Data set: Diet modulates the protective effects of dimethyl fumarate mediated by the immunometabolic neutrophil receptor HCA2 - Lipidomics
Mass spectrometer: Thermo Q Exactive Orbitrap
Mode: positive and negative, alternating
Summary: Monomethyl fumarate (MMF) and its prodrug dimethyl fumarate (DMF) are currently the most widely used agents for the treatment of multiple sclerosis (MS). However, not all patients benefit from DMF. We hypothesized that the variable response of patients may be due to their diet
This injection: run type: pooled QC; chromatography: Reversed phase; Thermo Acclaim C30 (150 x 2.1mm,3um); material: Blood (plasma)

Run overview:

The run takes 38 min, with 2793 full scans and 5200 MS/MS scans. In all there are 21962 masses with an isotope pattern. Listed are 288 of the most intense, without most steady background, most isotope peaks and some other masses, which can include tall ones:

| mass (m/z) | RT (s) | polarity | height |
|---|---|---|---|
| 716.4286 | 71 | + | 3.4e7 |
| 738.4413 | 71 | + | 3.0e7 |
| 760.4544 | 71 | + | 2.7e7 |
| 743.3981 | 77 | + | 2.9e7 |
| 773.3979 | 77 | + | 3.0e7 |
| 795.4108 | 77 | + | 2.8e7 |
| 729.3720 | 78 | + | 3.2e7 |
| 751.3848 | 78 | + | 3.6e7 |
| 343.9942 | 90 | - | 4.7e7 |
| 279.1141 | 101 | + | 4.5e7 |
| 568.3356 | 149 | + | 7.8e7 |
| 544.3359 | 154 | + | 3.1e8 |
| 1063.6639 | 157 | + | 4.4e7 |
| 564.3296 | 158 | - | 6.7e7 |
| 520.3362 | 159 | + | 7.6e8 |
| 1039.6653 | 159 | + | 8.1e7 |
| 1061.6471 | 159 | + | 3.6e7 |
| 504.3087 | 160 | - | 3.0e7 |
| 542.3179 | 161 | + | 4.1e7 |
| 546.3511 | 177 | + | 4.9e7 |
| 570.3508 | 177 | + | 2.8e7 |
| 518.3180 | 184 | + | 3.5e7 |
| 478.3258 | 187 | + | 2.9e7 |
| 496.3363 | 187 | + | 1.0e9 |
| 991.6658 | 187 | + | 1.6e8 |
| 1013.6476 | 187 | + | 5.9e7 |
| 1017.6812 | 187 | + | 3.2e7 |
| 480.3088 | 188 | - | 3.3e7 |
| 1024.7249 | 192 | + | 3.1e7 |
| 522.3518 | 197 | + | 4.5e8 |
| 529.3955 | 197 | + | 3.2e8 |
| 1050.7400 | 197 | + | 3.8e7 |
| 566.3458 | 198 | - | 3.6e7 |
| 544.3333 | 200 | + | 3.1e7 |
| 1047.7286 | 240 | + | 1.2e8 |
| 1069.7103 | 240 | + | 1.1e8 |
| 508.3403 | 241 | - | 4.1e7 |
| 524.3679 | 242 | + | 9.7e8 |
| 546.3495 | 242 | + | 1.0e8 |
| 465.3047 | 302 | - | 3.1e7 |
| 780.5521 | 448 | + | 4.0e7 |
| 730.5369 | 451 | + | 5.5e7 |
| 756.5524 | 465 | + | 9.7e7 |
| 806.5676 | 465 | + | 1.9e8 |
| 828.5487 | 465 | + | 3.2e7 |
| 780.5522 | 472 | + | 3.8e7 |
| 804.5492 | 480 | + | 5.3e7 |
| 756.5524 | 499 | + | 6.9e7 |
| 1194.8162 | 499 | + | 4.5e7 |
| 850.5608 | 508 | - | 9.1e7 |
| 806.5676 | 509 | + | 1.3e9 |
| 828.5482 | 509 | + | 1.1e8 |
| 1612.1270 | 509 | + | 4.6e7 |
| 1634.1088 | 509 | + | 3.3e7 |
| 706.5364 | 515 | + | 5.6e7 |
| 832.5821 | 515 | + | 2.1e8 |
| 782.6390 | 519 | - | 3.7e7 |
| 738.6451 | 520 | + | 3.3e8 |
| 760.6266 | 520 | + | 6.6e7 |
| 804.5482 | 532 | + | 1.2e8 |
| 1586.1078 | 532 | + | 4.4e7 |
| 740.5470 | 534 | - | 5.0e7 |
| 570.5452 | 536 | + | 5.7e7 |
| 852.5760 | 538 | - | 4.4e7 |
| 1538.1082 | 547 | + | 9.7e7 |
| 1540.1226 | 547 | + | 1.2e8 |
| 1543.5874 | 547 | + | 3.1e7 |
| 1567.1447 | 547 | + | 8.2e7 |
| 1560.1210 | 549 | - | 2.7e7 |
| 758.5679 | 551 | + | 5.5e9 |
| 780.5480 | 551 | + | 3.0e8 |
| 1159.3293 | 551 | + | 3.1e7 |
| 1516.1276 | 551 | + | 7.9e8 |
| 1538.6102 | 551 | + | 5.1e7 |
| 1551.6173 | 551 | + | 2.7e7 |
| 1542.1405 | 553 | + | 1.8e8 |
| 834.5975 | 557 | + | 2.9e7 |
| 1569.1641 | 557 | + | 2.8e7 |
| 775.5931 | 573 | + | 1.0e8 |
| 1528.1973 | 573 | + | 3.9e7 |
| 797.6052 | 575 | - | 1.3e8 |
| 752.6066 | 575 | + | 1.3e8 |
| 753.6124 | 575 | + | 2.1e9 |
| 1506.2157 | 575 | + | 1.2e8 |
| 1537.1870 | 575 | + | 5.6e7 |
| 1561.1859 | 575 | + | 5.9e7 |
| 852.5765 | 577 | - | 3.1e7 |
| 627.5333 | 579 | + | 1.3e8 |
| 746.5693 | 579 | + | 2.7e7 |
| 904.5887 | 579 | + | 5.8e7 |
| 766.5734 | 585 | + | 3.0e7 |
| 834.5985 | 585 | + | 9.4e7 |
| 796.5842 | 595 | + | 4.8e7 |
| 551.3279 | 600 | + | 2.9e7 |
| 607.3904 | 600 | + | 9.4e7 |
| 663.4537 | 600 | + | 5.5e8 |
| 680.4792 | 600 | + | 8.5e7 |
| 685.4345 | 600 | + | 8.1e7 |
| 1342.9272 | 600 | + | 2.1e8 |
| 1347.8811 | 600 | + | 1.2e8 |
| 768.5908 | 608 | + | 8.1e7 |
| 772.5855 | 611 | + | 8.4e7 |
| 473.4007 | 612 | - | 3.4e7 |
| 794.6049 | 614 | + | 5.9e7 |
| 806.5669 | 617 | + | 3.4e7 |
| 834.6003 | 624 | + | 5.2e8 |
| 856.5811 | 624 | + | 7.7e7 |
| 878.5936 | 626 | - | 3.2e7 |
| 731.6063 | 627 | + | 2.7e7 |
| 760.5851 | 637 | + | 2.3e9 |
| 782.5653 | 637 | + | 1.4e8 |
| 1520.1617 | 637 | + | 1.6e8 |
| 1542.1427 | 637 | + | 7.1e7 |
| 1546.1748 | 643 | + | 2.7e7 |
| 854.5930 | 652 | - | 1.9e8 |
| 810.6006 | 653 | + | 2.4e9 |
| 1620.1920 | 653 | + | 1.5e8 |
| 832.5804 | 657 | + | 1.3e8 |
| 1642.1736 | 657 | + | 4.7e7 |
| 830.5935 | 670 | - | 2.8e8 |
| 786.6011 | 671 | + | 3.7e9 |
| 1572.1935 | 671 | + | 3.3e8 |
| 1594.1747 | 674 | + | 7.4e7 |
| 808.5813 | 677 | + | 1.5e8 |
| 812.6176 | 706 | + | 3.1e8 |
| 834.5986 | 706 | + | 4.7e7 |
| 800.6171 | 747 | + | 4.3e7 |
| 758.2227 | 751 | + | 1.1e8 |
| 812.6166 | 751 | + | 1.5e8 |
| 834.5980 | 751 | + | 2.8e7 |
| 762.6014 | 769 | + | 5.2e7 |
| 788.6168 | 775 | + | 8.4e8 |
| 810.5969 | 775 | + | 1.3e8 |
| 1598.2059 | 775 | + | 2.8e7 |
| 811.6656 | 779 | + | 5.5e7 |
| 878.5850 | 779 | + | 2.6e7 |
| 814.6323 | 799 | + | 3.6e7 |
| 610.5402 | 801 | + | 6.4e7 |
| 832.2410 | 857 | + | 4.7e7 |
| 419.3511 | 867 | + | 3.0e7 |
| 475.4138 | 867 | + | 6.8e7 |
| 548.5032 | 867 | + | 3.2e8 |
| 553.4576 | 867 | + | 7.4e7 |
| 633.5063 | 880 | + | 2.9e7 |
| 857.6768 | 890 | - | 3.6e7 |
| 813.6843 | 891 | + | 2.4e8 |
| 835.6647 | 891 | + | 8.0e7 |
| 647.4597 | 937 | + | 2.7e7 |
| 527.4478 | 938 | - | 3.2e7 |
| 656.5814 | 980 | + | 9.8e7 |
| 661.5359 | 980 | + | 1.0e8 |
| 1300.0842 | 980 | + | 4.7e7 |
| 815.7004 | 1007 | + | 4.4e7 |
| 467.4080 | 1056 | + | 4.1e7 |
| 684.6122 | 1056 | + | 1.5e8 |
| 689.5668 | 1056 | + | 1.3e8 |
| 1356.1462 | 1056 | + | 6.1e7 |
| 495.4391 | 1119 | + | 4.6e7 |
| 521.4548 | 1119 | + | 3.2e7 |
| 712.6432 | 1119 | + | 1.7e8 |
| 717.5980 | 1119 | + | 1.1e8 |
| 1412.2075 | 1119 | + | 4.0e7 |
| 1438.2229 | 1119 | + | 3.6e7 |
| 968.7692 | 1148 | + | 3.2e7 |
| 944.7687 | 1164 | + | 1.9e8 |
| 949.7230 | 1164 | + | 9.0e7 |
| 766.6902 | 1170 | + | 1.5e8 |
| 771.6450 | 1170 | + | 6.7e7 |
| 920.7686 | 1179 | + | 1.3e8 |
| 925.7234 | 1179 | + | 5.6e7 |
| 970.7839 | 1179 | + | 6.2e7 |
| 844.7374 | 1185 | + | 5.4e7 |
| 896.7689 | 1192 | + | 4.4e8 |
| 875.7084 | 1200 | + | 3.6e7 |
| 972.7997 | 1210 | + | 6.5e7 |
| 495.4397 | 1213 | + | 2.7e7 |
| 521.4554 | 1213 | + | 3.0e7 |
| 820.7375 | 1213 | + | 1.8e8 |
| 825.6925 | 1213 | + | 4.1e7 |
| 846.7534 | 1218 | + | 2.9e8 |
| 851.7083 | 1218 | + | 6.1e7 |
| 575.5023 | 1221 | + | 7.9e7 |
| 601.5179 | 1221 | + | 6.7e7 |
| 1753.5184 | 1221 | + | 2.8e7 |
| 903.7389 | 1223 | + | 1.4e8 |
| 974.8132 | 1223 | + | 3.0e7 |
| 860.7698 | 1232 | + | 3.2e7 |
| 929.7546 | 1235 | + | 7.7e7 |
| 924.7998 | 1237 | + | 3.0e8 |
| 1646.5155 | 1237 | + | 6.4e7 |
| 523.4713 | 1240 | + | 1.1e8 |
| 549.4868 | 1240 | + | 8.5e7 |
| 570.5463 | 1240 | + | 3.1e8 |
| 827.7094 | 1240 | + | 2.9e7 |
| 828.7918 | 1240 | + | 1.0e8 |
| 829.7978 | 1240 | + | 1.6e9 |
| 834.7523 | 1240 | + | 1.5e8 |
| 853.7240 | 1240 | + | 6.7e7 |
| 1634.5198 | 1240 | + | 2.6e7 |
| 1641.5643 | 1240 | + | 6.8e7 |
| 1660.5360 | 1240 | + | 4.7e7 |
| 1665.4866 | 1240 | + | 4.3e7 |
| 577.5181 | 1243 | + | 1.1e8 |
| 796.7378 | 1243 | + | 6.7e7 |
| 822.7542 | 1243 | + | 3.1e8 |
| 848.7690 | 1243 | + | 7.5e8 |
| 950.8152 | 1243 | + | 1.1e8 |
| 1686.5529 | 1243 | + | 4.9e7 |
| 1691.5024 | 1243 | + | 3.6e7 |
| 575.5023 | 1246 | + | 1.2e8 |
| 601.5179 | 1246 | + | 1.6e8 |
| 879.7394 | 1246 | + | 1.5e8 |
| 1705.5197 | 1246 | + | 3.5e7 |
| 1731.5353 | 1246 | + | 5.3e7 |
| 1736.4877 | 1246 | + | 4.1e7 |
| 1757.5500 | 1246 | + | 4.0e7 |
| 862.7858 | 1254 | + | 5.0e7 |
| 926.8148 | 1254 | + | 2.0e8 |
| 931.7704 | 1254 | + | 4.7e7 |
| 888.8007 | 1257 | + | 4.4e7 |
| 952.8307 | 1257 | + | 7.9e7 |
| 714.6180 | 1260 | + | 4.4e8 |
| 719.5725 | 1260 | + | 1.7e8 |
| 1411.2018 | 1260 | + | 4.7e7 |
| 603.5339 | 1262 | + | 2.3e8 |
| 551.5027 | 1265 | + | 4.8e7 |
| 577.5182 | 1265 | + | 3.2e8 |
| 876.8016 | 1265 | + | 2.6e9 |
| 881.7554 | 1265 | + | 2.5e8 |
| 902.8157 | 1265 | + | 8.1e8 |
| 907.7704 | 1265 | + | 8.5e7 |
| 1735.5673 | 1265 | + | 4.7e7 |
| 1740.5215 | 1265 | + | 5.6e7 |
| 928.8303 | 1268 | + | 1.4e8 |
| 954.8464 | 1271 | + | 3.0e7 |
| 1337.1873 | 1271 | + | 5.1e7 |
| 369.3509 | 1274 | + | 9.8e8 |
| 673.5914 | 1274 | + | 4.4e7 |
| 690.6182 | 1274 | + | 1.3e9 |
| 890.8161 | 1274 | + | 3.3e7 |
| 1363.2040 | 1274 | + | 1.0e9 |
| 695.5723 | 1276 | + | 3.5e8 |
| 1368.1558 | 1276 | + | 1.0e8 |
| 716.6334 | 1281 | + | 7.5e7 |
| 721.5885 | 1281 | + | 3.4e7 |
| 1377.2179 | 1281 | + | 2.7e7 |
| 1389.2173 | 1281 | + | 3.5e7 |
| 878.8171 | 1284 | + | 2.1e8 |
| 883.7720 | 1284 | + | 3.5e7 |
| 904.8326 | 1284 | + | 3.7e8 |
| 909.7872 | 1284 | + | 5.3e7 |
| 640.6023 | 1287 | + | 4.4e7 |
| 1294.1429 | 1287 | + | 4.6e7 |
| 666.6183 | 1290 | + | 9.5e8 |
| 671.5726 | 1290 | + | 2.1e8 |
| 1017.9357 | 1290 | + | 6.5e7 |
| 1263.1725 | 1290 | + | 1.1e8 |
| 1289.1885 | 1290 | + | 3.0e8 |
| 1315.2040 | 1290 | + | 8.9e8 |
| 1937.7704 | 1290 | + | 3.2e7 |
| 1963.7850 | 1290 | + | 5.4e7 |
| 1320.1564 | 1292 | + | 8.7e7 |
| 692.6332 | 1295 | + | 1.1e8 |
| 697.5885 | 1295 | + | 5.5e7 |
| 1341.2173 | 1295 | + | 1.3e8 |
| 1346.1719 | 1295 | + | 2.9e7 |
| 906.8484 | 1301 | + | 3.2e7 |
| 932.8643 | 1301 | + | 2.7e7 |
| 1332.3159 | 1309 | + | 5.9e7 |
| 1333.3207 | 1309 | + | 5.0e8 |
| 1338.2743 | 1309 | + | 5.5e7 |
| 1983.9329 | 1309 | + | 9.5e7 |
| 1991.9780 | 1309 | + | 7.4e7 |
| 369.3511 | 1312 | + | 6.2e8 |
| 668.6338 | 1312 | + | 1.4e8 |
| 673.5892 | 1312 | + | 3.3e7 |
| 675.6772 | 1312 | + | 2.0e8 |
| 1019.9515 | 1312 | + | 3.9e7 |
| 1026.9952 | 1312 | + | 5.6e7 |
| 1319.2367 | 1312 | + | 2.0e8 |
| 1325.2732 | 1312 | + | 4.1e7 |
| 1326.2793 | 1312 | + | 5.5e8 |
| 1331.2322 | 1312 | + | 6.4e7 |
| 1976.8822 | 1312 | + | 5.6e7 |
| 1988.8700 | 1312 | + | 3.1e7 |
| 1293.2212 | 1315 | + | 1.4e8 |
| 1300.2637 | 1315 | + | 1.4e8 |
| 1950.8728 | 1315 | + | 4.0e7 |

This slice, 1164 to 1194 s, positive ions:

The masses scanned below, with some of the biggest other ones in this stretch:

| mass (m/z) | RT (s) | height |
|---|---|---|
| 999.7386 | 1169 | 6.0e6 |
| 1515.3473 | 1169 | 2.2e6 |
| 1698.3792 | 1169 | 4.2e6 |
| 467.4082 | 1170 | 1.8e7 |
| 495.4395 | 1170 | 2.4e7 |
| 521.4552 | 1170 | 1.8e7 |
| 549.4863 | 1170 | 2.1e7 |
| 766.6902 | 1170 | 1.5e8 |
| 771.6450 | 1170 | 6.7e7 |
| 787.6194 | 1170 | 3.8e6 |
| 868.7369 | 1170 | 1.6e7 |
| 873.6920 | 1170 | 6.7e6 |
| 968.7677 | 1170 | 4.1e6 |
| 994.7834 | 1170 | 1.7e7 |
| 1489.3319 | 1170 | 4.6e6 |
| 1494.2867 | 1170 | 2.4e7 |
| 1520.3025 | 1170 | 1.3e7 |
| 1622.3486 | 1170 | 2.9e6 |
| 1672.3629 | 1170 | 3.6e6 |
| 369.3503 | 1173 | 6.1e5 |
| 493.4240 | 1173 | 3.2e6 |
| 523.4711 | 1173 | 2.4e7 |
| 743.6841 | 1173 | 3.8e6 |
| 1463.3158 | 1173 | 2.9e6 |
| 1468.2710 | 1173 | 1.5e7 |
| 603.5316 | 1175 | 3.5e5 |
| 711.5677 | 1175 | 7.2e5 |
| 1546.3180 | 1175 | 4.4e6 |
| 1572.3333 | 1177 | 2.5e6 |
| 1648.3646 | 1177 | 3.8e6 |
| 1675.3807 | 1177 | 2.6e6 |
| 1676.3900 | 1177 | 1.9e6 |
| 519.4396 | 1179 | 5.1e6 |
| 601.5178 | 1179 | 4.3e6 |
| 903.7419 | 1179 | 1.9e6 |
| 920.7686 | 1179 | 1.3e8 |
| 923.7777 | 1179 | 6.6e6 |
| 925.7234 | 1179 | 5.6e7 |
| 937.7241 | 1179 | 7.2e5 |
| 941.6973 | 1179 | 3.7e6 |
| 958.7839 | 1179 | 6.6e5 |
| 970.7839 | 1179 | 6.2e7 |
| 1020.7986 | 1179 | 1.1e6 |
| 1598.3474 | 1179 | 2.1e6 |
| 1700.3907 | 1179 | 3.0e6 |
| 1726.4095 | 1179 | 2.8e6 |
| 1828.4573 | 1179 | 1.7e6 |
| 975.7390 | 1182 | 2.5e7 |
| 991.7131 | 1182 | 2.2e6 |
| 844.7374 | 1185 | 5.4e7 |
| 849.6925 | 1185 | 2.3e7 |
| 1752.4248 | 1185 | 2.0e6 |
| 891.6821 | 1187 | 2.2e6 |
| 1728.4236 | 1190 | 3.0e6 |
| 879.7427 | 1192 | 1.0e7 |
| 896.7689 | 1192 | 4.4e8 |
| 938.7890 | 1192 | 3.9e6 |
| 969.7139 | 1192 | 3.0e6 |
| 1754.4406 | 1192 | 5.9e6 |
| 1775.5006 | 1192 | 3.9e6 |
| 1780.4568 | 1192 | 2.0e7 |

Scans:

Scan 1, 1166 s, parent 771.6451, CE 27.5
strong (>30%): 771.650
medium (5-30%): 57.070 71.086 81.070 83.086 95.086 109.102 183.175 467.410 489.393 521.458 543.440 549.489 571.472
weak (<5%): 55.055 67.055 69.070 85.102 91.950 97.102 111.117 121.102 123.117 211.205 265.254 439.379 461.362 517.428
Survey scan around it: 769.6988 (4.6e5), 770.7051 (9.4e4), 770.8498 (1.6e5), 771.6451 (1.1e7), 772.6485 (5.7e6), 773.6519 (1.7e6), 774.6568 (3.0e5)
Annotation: Ion C47H88NaO6+, likely [M+Na]+ of C47H88O6; structure open. Likely class: Glycerolipids.
Peak formulas, by exact mass: m/z 771.650 C47H88NaO6+ (precursor); m/z 571.472 C35H64NaO4+; m/z 543.440 C33H60NaO4+; m/z 517.428 C33H57O4+; m/z 265.254 C18H33O+; m/z 211.205 C14H27O+; m/z 183.175 C12H23O+; m/z 123.117 C9H15+; m/z 121.102 C9H13+; m/z 111.117 C8H15+; m/z 109.102 C8H13+; m/z 97.102 C7H13+; m/z 95.086 C7H11+; m/z 85.102 C6H13+; m/z 83.086 C6H11+; m/z 81.070 C6H9+; m/z 71.086 C5H11+; m/z 69.070 C5H9+; m/z 67.055 C5H7+; m/z 57.070 C4H9+; m/z 55.055 C4H7+

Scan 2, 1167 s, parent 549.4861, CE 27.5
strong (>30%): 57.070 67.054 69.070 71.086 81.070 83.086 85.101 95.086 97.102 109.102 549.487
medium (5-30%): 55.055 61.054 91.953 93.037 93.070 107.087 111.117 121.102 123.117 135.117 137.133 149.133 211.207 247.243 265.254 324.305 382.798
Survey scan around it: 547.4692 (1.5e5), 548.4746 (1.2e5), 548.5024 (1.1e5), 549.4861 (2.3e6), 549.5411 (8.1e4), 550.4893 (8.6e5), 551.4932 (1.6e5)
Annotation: Ion C35H65O4+, likely [M+H-H2O]+ of C35H66O5; structure open.
Peak formulas, by exact mass: m/z 549.487 C35H65O4+ (precursor); m/z 265.254 C18H33O+; m/z 247.243 C18H31+; m/z 211.207 C14H27O+; m/z 149.133 C11H17+; m/z 137.133 C10H17+; m/z 135.117 C10H15+; m/z 123.117 C9H15+; m/z 121.102 C9H13+; m/z 111.117 C8H15+; m/z 109.102 C8H13+; m/z 107.087 C8H11+; m/z 97.102 C7H13+; m/z 95.086 C7H11+; m/z 93.070 C7H9+; m/z 85.101 C6H13+; m/z 83.086 C6H11+; m/z 81.070 C6H9+; m/z 71.086 C5H11+; m/z 69.070 C5H9+; m/z 67.054 C5H7+; m/z 57.070 C4H9+; m/z 55.055 C4H7+

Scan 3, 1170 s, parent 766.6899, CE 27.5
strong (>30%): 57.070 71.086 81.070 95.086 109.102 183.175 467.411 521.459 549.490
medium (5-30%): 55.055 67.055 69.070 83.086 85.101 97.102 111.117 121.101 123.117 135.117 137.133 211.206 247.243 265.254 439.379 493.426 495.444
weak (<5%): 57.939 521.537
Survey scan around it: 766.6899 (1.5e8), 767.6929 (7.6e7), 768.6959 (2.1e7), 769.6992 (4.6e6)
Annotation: Elutes with scan 1, and the two masses fit one molecule, C47H88O6, as [M+Na]+ there and [M+NH4]+ here. Lipid: TG 44:1 (C47H88O6, [M+NH4]+).
Peak formulas, by exact mass: m/z 549.490 C35H65O4+; m/z 521.459 C33H61O4+; m/z 495.444 C31H59O4+; m/z 493.426 C31H57O4+; m/z 467.411 C29H55O4+; m/z 439.379 C27H51O4+; m/z 265.254 C18H33O+; m/z 247.243 C18H31+; m/z 211.206 C14H27O+; m/z 183.175 C12H23O+; m/z 137.133 C10H17+; m/z 135.117 C10H15+; m/z 123.117 C9H15+; m/z 121.101 C9H13+; m/z 111.117 C8H15+; m/z 109.102 C8H13+; m/z 97.102 C7H13+; m/z 95.086 C7H11+; m/z 85.101 C6H13+; m/z 83.086 C6H11+; m/z 81.070 C6H9+; m/z 71.086 C5H11+; m/z 69.070 C5H9+; m/z 67.055 C5H7+; m/z 57.070 C4H9+; m/z 55.055 C4H7+

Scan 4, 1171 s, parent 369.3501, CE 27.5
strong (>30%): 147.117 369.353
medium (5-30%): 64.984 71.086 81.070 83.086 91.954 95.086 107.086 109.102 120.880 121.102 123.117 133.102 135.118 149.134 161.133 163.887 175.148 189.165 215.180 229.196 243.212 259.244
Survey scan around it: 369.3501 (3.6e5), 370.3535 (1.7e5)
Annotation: Ion formula C27H45+; adduct and structure open. Likely class: Steroids and steroid derivatives.
Peak formulas, by exact mass: m/z 369.353 C27H45+ (precursor); m/z 259.244 C19H31+ loss of C8H14; m/z 243.212 C18H27+ loss of C9H18; m/z 229.196 C17H25+ loss of C10H20; m/z 215.180 C16H23+ loss of C11H22; m/z 189.165 C14H21+ loss of C13H24; m/z 175.148 C13H19+ loss of C14H26; m/z 161.133 C12H17+; m/z 149.134 C11H17+; m/z 147.117 C11H15+; m/z 135.118 C10H15+; m/z 133.102 C10H13+; m/z 123.117 C9H15+; m/z 121.102 C9H13+; m/z 109.102 C8H13+; m/z 107.086 C8H11+; m/z 95.086 C7H11+; m/z 83.086 C6H11+; m/z 81.070 C6H9+; m/z 71.086 C5H11+

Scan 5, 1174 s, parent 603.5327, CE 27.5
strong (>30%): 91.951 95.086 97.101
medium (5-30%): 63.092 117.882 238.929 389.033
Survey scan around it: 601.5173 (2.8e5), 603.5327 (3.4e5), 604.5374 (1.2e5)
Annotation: Best ion formula, uncertain: C39H71O4+. Much of the strong signal is not assigned to this ion.

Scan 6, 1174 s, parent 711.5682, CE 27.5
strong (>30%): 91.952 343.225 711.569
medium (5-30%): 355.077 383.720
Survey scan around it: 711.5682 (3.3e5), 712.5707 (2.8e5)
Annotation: Probably CE 20:4;O, C47H76O3, as [M+Na]+. A better scan would help confirm this.
Peak formulas, by exact mass: m/z 711.569 C47H76NaO3+ (precursor); m/z 343.225 C20H32NaO3+

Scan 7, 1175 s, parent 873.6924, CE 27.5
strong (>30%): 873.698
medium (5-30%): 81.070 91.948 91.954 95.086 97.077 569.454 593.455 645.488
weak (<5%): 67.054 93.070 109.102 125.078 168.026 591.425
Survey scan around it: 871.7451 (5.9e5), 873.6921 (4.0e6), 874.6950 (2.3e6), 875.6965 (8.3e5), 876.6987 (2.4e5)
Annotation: Best ion formula, uncertain: C55H94NaO6+.
Peak formulas, by exact mass: m/z 873.698 C55H94NaO6+ (precursor); m/z 645.488 C41H66NaO4+; m/z 109.102 C8H13+; m/z 95.086 C7H11+; m/z 93.070 C7H9+; m/z 81.070 C6H9+; m/z 67.054 C5H7+

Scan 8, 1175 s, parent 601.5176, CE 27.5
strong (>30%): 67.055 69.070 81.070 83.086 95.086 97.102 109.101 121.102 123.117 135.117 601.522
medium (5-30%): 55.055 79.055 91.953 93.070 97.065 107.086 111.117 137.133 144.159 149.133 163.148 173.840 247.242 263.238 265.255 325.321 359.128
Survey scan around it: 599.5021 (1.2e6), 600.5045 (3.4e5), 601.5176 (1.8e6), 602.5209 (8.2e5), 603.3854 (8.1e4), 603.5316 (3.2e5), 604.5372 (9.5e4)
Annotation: Ion C39H69O4+, likely [M+H-H2O]+ of C39H70O5; structure open.
Peak formulas, by exact mass: m/z 601.522 C39H69O4+ (precursor); m/z 265.255 C18H33O+; m/z 263.238 C18H31O+; m/z 247.242 C18H31+; m/z 163.148 C12H19+; m/z 149.133 C11H17+; m/z 137.133 C10H17+; m/z 135.117 C10H15+; m/z 123.117 C9H15+; m/z 121.102 C9H13+; m/z 111.117 C8H15+; m/z 109.101 C8H13+; m/z 107.086 C8H11+; m/z 97.102 C7H13+; m/z 97.065 C6H9O+; m/z 95.086 C7H11+; m/z 93.070 C7H9+; m/z 83.086 C6H11+; m/z 81.070 C6H9+; m/z 79.055 C6H7+; m/z 69.070 C5H9+; m/z 67.055 C5H7+; m/z 55.055 C4H7+

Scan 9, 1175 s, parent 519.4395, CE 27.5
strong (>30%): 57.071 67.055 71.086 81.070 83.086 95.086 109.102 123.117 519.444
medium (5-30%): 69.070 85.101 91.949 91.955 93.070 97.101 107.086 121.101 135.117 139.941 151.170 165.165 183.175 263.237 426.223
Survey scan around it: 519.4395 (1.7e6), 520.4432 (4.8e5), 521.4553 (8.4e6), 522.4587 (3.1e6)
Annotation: Ion C33H59O4+, likely [M+H-2H2O]+ of C33H62O6; structure open.
Peak formulas, by exact mass: m/z 519.444 C33H59O4+ (precursor); m/z 263.237 C18H31O+; m/z 183.175 C12H23O+; m/z 165.165 C12H21+; m/z 135.117 C10H15+; m/z 123.117 C9H15+; m/z 121.101 C9H13+; m/z 109.102 C8H13+; m/z 107.086 C8H11+; m/z 97.101 C7H13+; m/z 95.086 C7H11+; m/z 93.070 C7H9+; m/z 85.101 C6H13+; m/z 83.086 C6H11+; m/z 81.070 C6H9+; m/z 71.086 C5H11+; m/z 69.070 C5H9+; m/z 67.055 C5H7+; m/z 57.071 C4H9+

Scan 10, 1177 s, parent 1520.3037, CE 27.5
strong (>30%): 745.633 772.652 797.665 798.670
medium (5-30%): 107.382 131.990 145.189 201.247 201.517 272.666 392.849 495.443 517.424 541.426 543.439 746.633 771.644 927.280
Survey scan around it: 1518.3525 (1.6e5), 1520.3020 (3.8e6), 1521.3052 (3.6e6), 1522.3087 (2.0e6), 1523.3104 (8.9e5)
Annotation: Comes out with scan 3, and together they fit one molecule, C47H88O6, as [M+NH4]+ there and [2M+Na]+ here. So this ion is probably C94H176NaO12+.

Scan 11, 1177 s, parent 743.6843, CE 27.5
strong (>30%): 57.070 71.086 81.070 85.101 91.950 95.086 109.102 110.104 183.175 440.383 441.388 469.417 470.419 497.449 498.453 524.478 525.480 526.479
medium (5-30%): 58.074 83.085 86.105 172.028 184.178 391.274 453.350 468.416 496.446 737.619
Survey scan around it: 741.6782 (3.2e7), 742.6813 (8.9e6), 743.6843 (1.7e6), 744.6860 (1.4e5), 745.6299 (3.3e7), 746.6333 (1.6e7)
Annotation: Formula: undetermined. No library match.

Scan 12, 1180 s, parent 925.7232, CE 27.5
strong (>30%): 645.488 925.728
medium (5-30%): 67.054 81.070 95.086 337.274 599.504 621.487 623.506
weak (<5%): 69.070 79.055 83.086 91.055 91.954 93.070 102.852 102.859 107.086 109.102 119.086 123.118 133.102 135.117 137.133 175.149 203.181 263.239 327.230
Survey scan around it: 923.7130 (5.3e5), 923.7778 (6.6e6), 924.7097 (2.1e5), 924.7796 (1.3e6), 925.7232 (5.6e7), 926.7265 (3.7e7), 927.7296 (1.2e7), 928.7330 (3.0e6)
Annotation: Best ion formula, uncertain: C59H98NaO6+.
Peak formulas, by exact mass: m/z 925.728 C59H98NaO6+ (precursor); m/z 327.230 C20H32NaO2+; m/z 263.239 C18H31O+; m/z 203.181 C15H23+; m/z 175.149 C13H19+; m/z 137.133 C10H17+; m/z 135.117 C10H15+; m/z 133.102 C10H13+; m/z 123.118 C9H15+; m/z 119.086 C9H11+; m/z 109.102 C8H13+; m/z 107.086 C8H11+; m/z 95.086 C7H11+; m/z 93.070 C7H9+; m/z 91.055 C7H7+; m/z 83.086 C6H11+; m/z 81.070 C6H9+; m/z 79.055 C6H7+; m/z 69.070 C5H9+; m/z 67.054 C5H7+

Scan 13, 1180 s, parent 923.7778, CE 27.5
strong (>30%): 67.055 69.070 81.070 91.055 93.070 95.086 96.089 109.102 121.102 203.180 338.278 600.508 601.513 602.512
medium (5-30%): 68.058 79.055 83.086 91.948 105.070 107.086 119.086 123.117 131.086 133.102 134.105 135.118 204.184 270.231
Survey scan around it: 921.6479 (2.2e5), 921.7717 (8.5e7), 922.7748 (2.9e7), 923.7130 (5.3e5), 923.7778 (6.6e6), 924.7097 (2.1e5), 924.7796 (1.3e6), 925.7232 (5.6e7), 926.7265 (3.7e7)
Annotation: Ion formula C58H103N2O6+; adduct and structure open. Another ion of the same compound would help confirm this.
Peak formulas, by exact mass: m/z 602.512 C38H68NO4+; m/z 601.513 C34H69N2O6+; m/z 203.180 C15H23+; m/z 135.118 C10H15+; m/z 133.102 C10H13+; m/z 131.086 C10H11+; m/z 123.117 C9H15+; m/z 121.102 C9H13+; m/z 119.086 C9H11+; m/z 109.102 C8H13+; m/z 107.086 C8H11+; m/z 105.070 C8H9+; m/z 95.086 C7H11+; m/z 93.070 C7H9+; m/z 91.055 C7H7+; m/z 83.086 C6H11+; m/z 81.070 C6H9+; m/z 79.055 C6H7+; m/z 69.070 C5H9+; m/z 67.055 C5H7+

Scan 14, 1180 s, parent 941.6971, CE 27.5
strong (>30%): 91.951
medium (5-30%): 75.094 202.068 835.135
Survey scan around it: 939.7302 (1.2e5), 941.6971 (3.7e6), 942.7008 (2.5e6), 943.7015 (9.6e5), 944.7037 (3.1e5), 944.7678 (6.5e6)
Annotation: Appears at about the same time as scan 12, and together they fit one molecule, C59H98O6, as [M+Na]+ there and [M+K]+ here. That would make the ion C59H98KO6+.

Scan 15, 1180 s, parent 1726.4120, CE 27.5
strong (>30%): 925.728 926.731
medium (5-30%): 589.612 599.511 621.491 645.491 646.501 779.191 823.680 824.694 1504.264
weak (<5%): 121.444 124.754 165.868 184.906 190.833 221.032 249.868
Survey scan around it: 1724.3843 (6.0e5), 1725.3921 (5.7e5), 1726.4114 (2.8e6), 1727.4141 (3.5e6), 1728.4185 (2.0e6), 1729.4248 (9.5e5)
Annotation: Best ion formula, uncertain: C112H189O12+. Another ion of the same compound would help confirm this. Much of the strong signal is not assigned to this ion.

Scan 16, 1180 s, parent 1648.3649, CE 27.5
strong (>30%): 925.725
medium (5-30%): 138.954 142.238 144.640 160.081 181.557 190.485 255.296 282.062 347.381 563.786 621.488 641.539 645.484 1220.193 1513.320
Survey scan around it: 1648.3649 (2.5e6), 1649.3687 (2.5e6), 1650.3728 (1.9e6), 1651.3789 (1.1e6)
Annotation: Best ion formula, uncertain: C104H184NaO12+. Another ion of the same compound would help confirm this. Much of the strong signal is not assigned to this ion.

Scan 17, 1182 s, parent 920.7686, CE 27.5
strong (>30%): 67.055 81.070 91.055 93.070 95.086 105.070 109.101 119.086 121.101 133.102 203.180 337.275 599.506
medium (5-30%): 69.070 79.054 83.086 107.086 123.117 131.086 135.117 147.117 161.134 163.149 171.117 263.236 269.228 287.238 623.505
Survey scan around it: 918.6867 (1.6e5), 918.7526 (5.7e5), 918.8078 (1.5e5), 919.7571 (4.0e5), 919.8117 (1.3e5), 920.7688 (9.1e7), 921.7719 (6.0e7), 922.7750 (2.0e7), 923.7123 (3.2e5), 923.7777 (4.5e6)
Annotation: Elutes with scan 12, and together they fit one molecule, C59H98O6, as [M+Na]+ there and [M+NH4]+ here. [M+NH4]+ of TG 56:8, C59H98O6 (rule-based lipid annotation).
Peak formulas, by exact mass: m/z 623.505 C41H67O4+; m/z 599.506 C39H67O4+; m/z 337.275 C21H37O3+; m/z 287.238 C20H31O+; m/z 269.228 C20H29+; m/z 263.236 C18H31O+; m/z 203.180 C15H23+; m/z 171.117 C13H15+; m/z 163.149 C12H19+; m/z 161.134 C12H17+; m/z 147.117 C11H15+; m/z 135.117 C10H15+; m/z 133.102 C10H13+; m/z 131.086 C10H11+; m/z 123.117 C9H15+; m/z 121.101 C9H13+; m/z 119.086 C9H11+; m/z 109.101 C8H13+; m/z 107.086 C8H11+; m/z 105.070 C8H9+; m/z 95.086 C7H11+; m/z 93.070 C7H9+; m/z 91.055 C7H7+; m/z 83.086 C6H11+; m/z 81.070 C6H9+; m/z 79.054 C6H7+; m/z 69.070 C5H9+; m/z 67.055 C5H7+

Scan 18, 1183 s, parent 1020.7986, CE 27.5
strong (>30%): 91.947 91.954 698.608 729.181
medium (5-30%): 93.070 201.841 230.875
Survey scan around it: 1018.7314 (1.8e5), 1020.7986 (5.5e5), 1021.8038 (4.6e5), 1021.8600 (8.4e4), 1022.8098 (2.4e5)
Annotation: Ion formula C67H106NO6+; adduct and structure open. A better scan would help confirm this. Much of the strong signal is not assigned to this ion.

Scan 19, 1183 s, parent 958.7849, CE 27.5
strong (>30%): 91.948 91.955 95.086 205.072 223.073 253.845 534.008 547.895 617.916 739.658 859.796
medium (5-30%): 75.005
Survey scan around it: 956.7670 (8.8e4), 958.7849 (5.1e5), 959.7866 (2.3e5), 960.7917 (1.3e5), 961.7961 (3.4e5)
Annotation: Best ion formula, uncertain: C62H104NO6+. A better scan would help confirm this. Much of the strong signal is not assigned to this ion.

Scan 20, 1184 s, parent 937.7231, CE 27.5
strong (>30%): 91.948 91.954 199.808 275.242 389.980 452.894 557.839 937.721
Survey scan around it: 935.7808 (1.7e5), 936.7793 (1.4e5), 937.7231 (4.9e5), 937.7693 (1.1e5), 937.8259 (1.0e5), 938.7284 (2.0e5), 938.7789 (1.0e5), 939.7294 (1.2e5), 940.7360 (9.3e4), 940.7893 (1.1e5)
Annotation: Best ion formula, uncertain: C60H98NaO6+. Another ion of the same compound would help confirm this. Much of the strong signal is not assigned to this ion.

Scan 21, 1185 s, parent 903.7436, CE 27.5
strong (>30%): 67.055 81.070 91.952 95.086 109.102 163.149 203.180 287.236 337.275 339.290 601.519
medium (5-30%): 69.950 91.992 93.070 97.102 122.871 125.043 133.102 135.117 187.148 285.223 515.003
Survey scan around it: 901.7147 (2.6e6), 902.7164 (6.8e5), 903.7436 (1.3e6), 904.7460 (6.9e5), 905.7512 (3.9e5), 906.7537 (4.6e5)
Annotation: Comes out with scan 17, and together they fit one molecule, C59H98O6, as [M+NH4]+ there and [M+H]+ here. So this ion is probably C59H99O6+.
Peak formulas, by exact mass: m/z 601.519 C39H69O4+; m/z 339.290 C21H39O3+; m/z 337.275 C21H37O3+; m/z 287.236 C20H31O+; m/z 285.223 C20H29O+; m/z 203.180 C15H23+; m/z 187.148 C14H19+; m/z 163.149 C12H19+; m/z 135.117 C10H15+; m/z 133.102 C10H13+; m/z 109.102 C8H13+; m/z 97.102 C7H13+; m/z 95.086 C7H11+; m/z 93.070 C7H9+; m/z 81.070 C6H9+; m/z 67.055 C5H7+

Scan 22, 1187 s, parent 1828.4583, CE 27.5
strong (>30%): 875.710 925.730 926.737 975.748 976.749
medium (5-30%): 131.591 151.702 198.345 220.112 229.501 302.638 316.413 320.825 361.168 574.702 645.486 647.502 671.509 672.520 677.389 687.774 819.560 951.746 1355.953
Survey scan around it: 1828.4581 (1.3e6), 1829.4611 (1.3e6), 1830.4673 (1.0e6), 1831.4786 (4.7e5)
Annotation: Elutes with scan 17, and together they fit one molecule, C59H98O6, as [M+NH4]+ there and [2M+Na]+ here. That would make the ion C118H196NaO12+.

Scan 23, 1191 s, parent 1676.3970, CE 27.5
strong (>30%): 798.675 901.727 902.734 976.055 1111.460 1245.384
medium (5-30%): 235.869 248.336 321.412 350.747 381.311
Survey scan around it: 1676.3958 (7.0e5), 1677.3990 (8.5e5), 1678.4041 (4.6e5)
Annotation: Ion formula C106H188NaO12+; adduct and structure open. Another ion of the same compound would help confirm this. Much of the strong signal is not assigned to this ion.

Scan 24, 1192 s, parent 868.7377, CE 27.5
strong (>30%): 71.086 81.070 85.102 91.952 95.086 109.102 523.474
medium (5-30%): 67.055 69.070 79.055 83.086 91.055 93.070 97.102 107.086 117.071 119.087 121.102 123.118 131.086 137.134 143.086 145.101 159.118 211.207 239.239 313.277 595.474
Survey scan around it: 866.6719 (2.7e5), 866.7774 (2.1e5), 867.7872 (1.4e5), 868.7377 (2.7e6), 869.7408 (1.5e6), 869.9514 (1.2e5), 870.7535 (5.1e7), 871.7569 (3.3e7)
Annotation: [M+NH4]+ of TG 52:6, C55H94O6 (rule-based lipid annotation).
Peak formulas, by exact mass: m/z 595.474 C39H63O4+; m/z 523.474 C33H63O4+; m/z 313.277 C19H37O3+; m/z 239.239 C16H31O+; m/z 211.207 C14H27O+; m/z 159.118 C12H15+; m/z 145.101 C11H13+; m/z 143.086 C11H11+; m/z 137.134 C10H17+; m/z 131.086 C10H11+; m/z 123.118 C9H15+; m/z 121.102 C9H13+; m/z 119.087 C9H11+; m/z 117.071 C9H9+; m/z 109.102 C8H13+; m/z 107.086 C8H11+; m/z 97.102 C7H13+; m/z 95.086 C7H11+; m/z 93.070 C7H9+; m/z 91.055 C7H7+; m/z 85.102 C6H13+; m/z 83.086 C6H11+; m/z 81.070 C6H9+; m/z 79.055 C6H7+; m/z 71.086 C5H11+; m/z 69.070 C5H9+; m/z 67.055 C5H7+

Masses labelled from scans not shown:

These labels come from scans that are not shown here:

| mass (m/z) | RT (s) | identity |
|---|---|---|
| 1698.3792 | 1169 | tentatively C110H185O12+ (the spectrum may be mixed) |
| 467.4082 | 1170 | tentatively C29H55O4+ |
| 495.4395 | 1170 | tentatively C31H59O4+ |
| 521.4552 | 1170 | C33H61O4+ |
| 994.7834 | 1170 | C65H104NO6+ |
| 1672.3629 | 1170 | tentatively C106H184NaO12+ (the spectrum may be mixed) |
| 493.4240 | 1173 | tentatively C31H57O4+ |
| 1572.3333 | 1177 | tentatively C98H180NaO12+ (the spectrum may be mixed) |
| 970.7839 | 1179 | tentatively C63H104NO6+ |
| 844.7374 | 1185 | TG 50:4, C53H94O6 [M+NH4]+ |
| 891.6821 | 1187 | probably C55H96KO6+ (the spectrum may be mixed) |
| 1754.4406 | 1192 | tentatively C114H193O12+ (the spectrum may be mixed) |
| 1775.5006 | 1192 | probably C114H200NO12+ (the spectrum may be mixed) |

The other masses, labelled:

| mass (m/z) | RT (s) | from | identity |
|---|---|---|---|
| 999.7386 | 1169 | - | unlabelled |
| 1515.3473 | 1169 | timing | probably [2M+NH4]+ of the molecule that gives 766.6902 (TG 44:1) |
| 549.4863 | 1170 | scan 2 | probably C35H66O5 [M+H-H2O]+ |
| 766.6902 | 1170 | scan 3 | TG 44:1, C47H88O6 [M+NH4]+ |
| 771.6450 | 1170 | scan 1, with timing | probably [M+Na]+ of the molecule that gives 766.6902 (TG 44:1) |
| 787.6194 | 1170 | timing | probably [M+K]+ of the molecule that gives 766.6902 (TG 44:1) |
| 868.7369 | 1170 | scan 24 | TG 52:6, C55H94O6 [M+NH4]+ |
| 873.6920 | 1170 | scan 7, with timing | probably [M+Na]+ of the molecule that gives 868.7369 (TG 52:6) |
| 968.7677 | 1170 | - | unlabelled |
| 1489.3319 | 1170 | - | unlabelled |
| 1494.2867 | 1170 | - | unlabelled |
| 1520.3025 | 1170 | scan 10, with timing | probably [2M+Na]+ of the molecule that gives 766.6902 (TG 44:1) |
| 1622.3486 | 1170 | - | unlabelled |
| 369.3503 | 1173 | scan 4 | C27H45+ |
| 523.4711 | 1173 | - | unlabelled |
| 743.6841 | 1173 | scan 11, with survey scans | probably an isotope peak of 740.6749 |
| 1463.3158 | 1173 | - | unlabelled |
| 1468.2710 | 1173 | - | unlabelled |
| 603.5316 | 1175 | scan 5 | tentatively C39H71O4+ (the spectrum may be mixed) |
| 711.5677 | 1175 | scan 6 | likely CE 20:4;O, C47H76O3 [M+Na]+ |
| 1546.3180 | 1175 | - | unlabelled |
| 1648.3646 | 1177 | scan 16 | tentatively C104H184NaO12+ (the spectrum may be mixed) |
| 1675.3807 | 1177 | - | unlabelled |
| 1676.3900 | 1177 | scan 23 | probably C106H188NaO12+ (the spectrum may be mixed) |
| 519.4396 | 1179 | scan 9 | probably C33H62O6 [M+H-2H2O]+ |
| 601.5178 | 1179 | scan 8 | probably C39H70O5 [M+H-H2O]+ |
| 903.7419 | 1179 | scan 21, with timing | probably [M+H]+ of the molecule that gives 920.7686 (TG 56:8) |
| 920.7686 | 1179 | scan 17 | TG 56:8, C59H98O6 [M+NH4]+ |
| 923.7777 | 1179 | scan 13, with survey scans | probably an isotope peak of 920.7686, and not the ion that its scan alone suggests |
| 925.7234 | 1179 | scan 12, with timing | probably [M+Na]+ of the molecule that gives 920.7686 (TG 56:8) |
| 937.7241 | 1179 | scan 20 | tentatively C60H98NaO6+ (the spectrum may be mixed) |
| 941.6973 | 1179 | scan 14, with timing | probably [M+K]+ of the molecule that gives 920.7686 (TG 56:8) |
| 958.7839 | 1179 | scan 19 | tentatively C62H104NO6+ (the spectrum may be mixed) |
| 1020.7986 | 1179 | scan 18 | probably C67H106NO6+ (the spectrum may be mixed) |
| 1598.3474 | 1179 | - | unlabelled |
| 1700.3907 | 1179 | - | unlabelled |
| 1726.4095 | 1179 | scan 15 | tentatively C112H189O12+ (the spectrum may be mixed) |
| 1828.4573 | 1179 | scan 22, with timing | probably [2M+Na]+ of the molecule that gives 920.7686 (TG 56:8) |
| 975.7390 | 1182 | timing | probably [M+Na]+ of the molecule that gives 970.7839 (tentatively C63H100O6) |
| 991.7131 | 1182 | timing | probably [M+K]+ of the molecule that gives 970.7839 (tentatively C63H100O6) |
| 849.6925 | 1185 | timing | probably [M+Na]+ of the molecule that gives 844.7374 (TG 50:4) |
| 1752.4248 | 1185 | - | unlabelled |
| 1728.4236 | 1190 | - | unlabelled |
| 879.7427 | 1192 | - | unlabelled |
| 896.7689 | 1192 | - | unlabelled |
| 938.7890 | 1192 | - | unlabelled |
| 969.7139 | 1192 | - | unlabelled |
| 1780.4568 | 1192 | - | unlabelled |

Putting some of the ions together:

- At 1170 s, 5 masses probably come from one molecule, TG 44:1 (C47H88O6): 766.6902 [M+NH4]+, 771.6450 [M+Na]+, 787.6194 [M+K]+, 1520.3025 [2M+Na]+ and 1515.3473 [2M+NH4]+.
- At 1170 s, 2 masses probably come from one molecule, TG 52:6 (C55H94O6): 868.7369 [M+NH4]+ and 873.6920 [M+Na]+.
- At 1179 s, 5 masses probably come from one molecule, TG 56:8 (C59H98O6): 920.7686 [M+NH4]+, 903.7419 [M+H]+, 925.7234 [M+Na]+, 941.6973 [M+K]+ and 1828.4573 [2M+Na]+.
- At 1179 s, 3 masses probably come from one molecule, C63H100O6: 970.7839 [M+NH4]+, 975.7390 [M+Na]+ and 991.7131 [M+K]+.
- At 1185 s, 2 masses probably come from one molecule, TG 50:4 (C53H94O6): 844.7374 [M+NH4]+ and 849.6925 [M+Na]+.